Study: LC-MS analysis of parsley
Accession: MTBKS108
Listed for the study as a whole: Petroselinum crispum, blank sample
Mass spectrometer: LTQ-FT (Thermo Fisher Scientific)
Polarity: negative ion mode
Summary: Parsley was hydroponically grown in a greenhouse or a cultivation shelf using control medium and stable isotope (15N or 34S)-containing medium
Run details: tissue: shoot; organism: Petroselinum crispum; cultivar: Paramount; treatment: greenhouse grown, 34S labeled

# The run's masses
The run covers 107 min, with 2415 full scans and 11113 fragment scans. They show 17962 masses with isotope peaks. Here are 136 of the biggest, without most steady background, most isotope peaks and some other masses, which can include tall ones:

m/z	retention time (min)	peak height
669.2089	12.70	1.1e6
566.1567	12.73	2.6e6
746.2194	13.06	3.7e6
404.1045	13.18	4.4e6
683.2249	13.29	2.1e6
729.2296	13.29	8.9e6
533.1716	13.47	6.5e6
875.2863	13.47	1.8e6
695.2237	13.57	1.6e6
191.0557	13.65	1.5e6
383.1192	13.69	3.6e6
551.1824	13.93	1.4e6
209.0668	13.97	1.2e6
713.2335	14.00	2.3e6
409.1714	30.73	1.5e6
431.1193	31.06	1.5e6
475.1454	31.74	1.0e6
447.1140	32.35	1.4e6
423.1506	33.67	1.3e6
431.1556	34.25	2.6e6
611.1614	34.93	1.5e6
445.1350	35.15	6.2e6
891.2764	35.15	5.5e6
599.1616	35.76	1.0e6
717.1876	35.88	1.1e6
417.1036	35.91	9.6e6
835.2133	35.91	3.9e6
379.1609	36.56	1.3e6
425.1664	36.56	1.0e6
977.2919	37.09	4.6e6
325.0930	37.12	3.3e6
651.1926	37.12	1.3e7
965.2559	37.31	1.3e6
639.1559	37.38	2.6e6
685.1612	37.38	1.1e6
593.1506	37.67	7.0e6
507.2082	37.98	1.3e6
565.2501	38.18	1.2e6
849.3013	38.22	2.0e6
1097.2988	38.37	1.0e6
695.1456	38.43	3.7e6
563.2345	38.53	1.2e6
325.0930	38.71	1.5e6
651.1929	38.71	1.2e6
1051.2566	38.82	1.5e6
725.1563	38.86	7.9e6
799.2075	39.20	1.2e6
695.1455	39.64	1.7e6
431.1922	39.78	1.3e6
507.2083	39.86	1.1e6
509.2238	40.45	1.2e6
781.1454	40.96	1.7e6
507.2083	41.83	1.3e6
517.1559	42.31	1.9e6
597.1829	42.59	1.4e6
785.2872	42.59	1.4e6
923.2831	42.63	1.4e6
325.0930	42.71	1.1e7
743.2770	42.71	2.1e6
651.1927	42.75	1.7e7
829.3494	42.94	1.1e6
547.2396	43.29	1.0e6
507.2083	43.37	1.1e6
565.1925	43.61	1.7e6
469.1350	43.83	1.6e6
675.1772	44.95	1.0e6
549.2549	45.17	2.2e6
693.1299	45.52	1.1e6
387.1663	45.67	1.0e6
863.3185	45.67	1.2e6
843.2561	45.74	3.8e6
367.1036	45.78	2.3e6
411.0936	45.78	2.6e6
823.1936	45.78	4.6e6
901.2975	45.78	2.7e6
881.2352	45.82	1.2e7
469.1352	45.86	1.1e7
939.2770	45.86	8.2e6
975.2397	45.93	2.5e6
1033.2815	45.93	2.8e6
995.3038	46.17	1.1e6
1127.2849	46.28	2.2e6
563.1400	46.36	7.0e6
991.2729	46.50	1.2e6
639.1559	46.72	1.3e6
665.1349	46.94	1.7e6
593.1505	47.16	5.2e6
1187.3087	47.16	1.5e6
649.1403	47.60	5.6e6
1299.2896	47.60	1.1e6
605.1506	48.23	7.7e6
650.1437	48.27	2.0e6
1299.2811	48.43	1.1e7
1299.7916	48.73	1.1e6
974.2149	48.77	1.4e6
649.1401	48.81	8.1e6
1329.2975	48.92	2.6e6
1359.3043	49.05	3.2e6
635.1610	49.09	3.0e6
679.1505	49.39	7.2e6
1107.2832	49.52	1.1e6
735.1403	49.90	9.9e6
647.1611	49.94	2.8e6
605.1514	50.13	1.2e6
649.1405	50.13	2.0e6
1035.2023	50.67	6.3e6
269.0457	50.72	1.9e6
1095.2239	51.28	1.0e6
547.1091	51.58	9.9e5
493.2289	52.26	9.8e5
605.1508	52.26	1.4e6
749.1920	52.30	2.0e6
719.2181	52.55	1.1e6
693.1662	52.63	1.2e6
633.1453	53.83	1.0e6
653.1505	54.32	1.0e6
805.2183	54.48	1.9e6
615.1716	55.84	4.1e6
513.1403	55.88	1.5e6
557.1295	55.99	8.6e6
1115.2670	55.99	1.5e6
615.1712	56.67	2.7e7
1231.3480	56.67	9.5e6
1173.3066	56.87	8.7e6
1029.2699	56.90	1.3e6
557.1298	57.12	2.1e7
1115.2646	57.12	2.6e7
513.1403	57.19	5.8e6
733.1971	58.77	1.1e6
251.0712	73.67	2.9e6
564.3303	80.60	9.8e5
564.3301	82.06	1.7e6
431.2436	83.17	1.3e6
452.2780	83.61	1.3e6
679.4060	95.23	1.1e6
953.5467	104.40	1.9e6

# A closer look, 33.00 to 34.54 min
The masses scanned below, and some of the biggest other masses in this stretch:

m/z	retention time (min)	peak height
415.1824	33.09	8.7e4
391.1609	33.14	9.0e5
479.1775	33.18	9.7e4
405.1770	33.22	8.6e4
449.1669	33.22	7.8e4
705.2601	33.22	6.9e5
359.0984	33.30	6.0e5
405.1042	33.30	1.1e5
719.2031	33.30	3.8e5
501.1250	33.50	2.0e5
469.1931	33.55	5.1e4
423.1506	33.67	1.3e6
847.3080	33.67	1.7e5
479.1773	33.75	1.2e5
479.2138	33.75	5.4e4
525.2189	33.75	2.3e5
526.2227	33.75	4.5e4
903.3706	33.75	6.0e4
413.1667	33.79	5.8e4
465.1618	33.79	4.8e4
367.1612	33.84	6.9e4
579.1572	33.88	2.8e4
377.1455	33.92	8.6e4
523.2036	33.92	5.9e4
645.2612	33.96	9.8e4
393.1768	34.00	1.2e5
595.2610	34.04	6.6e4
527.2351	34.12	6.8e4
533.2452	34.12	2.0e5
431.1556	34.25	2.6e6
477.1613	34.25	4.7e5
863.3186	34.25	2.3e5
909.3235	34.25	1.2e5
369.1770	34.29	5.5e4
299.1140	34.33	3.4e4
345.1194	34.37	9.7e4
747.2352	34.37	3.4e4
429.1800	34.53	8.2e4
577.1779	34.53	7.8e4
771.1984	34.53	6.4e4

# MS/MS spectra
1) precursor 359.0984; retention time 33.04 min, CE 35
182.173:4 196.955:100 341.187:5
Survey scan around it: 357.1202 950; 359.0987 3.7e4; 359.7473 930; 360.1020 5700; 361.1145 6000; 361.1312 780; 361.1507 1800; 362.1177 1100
Ion formula C15H19O10-; adduct and structure open. This scan alone may not settle the call. Much of the strong signal is not assigned to this ion.

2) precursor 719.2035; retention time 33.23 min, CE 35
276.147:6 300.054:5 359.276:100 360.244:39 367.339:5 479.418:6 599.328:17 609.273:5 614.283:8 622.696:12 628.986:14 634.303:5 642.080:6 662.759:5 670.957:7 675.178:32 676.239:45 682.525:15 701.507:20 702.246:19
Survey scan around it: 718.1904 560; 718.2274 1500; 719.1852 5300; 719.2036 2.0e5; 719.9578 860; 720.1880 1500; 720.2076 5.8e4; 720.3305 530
Ion formula probably C30H39O20-. This scan alone may not settle the call.

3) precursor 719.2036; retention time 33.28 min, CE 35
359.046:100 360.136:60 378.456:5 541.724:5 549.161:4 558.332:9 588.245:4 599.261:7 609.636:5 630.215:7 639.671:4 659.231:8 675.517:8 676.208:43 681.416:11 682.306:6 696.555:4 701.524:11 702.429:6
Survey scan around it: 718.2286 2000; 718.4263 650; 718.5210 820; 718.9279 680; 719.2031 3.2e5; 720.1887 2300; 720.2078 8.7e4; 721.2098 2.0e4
Ion formula probably C30H39O20-.
Fragment ions:
549.161 C26H29O13-
360.136 C23H20O4-•
359.046 C10H15O14-

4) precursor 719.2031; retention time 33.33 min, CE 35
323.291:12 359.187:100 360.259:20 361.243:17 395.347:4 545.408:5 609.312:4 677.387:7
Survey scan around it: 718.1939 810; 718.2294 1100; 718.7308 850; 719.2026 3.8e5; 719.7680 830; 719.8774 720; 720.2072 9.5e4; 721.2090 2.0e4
Ion formula probably C30H39O20-. This scan alone may not settle the call.
Fragment ions:
359.187 C21H27O5-

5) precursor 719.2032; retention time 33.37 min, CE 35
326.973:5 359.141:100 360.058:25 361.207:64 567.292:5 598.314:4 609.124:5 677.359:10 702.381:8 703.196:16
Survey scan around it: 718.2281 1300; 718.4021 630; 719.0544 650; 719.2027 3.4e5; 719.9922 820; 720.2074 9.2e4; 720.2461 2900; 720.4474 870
Ion formula probably C30H39O20-. This scan alone may not settle the call.

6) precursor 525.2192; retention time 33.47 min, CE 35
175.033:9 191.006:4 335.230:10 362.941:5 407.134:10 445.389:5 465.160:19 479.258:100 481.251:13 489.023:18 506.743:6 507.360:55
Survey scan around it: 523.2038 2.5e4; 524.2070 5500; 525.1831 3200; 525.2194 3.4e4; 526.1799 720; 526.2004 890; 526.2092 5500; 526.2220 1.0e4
Ion formula probably C22H37O14-. This scan alone may not settle the call. Much of the strong signal is not assigned to this ion.

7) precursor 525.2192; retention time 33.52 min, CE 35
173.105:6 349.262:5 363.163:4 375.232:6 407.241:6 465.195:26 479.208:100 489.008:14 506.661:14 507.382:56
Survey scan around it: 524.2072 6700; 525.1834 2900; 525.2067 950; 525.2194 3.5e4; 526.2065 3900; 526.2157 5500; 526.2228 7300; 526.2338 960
Ion formula probably C22H37O14-. This scan alone may not settle the call.

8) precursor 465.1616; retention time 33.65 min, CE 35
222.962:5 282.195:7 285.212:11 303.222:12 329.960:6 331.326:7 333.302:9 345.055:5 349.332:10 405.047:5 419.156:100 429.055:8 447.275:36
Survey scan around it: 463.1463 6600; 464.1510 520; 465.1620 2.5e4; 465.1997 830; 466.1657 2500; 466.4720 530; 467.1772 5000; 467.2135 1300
Ion formula probably C19H29O13-.
Fragment ions:
419.156 C18H27O11- (loss of CH2O2)

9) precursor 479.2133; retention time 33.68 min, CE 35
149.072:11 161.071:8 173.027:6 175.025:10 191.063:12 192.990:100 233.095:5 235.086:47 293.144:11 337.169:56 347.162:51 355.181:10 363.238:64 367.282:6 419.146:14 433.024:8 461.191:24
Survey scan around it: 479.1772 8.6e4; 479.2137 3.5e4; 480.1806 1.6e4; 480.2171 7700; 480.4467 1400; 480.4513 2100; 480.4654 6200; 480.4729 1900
Ion formula probably C21H35O12-. Another ion of the same compound would help confirm this. Much of the strong signal is not assigned to this ion. The spectrum may be mixed.

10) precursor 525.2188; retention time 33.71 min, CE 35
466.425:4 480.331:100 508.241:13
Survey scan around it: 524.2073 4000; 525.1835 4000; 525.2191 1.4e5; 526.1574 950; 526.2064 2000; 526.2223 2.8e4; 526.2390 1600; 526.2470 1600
Ion formula probably C22H37O14-. This scan alone may not settle the call. Much of the strong signal is not assigned to this ion.

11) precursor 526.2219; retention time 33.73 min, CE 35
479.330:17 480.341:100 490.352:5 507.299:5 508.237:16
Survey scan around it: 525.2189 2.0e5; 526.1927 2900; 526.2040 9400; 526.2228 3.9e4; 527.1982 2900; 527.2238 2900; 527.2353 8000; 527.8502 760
Ion formula probably C22H37O14-. What was isolated is the M+1 isotope of that ion.

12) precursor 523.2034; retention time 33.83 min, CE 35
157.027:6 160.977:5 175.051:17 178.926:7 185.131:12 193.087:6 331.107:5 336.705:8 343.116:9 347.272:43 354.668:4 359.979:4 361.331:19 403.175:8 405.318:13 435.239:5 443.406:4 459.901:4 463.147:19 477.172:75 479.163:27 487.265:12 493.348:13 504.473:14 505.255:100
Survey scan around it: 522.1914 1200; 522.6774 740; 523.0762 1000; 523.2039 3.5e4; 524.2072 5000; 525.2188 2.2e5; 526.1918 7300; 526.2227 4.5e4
Ion formula probably C22H35O14-. This scan alone may not settle the call. Much of the strong signal is not assigned to this ion.

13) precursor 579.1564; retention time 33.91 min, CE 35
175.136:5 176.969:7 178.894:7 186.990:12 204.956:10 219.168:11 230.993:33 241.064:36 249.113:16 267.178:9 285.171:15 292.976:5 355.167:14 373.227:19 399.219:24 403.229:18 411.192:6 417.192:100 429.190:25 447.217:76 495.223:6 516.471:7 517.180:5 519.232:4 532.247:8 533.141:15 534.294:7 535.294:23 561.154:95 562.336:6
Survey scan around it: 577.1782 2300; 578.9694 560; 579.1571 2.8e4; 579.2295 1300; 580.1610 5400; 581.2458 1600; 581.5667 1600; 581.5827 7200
Ion formula probably C23H31O17-. This scan alone may not settle the call. Much of the strong signal is not assigned to this ion.

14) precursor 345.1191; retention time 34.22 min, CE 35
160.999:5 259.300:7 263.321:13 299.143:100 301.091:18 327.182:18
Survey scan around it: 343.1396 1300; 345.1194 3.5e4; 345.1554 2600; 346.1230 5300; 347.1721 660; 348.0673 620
Ion formula probably C15H21O9-. This scan alone may not settle the call. Much of the strong signal is not assigned to this ion.

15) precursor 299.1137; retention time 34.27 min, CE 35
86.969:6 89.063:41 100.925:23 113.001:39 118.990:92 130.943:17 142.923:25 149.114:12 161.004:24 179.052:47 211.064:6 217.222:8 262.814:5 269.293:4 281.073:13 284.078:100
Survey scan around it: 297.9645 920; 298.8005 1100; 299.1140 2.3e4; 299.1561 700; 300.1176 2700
Ion formula probably C14H19O7-. This scan alone may not settle the call. Much of the strong signal is not assigned to this ion.

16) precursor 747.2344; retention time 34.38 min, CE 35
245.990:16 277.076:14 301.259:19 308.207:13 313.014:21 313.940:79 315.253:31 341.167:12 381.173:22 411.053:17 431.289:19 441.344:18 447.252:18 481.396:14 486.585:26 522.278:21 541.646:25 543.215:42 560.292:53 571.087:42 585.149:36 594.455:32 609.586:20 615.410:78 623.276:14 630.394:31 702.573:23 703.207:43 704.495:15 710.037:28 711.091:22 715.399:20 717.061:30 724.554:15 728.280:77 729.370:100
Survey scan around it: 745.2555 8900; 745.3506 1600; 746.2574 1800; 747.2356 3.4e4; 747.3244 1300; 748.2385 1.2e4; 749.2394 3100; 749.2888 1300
Ion formula probably C32H43O20-. Much of the strong signal is not assigned to this ion.

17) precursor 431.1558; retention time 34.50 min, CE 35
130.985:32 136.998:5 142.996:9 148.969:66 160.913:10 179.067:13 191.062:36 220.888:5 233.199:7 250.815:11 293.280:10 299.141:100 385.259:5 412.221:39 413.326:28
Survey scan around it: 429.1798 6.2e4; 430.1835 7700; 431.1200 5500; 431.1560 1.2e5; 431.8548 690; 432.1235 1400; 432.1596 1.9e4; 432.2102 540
Ion formula probably C19H27O11-. Another ion of the same compound would help confirm this. Much of the strong signal is not assigned to this ion.

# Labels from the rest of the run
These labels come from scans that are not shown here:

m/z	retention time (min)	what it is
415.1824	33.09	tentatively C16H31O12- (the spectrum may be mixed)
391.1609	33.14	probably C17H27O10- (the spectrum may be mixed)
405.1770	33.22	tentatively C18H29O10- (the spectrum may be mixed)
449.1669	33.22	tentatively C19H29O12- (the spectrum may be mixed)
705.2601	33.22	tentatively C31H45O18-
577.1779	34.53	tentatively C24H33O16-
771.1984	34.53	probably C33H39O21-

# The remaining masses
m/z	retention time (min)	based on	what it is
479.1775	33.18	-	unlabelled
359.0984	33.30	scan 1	probably C15H19O10- (the spectrum may be mixed)
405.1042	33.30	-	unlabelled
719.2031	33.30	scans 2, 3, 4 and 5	tentatively C30H39O20-
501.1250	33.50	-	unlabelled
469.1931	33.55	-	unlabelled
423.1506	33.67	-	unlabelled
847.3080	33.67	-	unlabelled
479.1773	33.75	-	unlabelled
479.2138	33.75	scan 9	tentatively C21H35O12- (the spectrum may be mixed)
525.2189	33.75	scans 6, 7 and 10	tentatively C22H37O14- (the spectrum may be mixed)
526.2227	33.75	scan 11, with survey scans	probably an isotope peak of 525.2189
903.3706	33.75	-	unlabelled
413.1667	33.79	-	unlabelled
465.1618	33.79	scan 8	tentatively C19H29O13-
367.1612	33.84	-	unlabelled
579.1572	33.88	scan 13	tentatively C23H31O17- (the spectrum may be mixed)
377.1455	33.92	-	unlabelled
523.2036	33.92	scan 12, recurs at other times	tentatively C22H35O14- (the spectrum may be mixed) (perhaps background, or a peak's tail)
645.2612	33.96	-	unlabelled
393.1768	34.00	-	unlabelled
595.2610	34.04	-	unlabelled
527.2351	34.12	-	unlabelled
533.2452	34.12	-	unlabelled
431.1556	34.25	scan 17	tentatively C19H27O11- (the spectrum may be mixed), which with 477.1613 and 863.3186 fits [M-H]- of C19H28O11
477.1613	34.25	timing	probably [M+HCOO]- of the molecule that gives 431.1556 (tentatively C19H28O11)
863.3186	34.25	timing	probably [2M-H]- of the molecule that gives 431.1556 (tentatively C19H28O11)
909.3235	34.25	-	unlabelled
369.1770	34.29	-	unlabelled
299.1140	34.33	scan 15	tentatively C14H19O7- (the spectrum may be mixed)
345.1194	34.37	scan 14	tentatively C15H21O9- (the spectrum may be mixed)
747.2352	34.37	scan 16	tentatively C32H43O20- (the spectrum may be mixed)
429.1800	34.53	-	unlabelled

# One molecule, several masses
- At 34.25 min, 3 masses probably come from one molecule, C19H28O11: 431.1556 [M-H]-, 477.1613 [M+HCOO]- and 863.3186 [2M-H]-.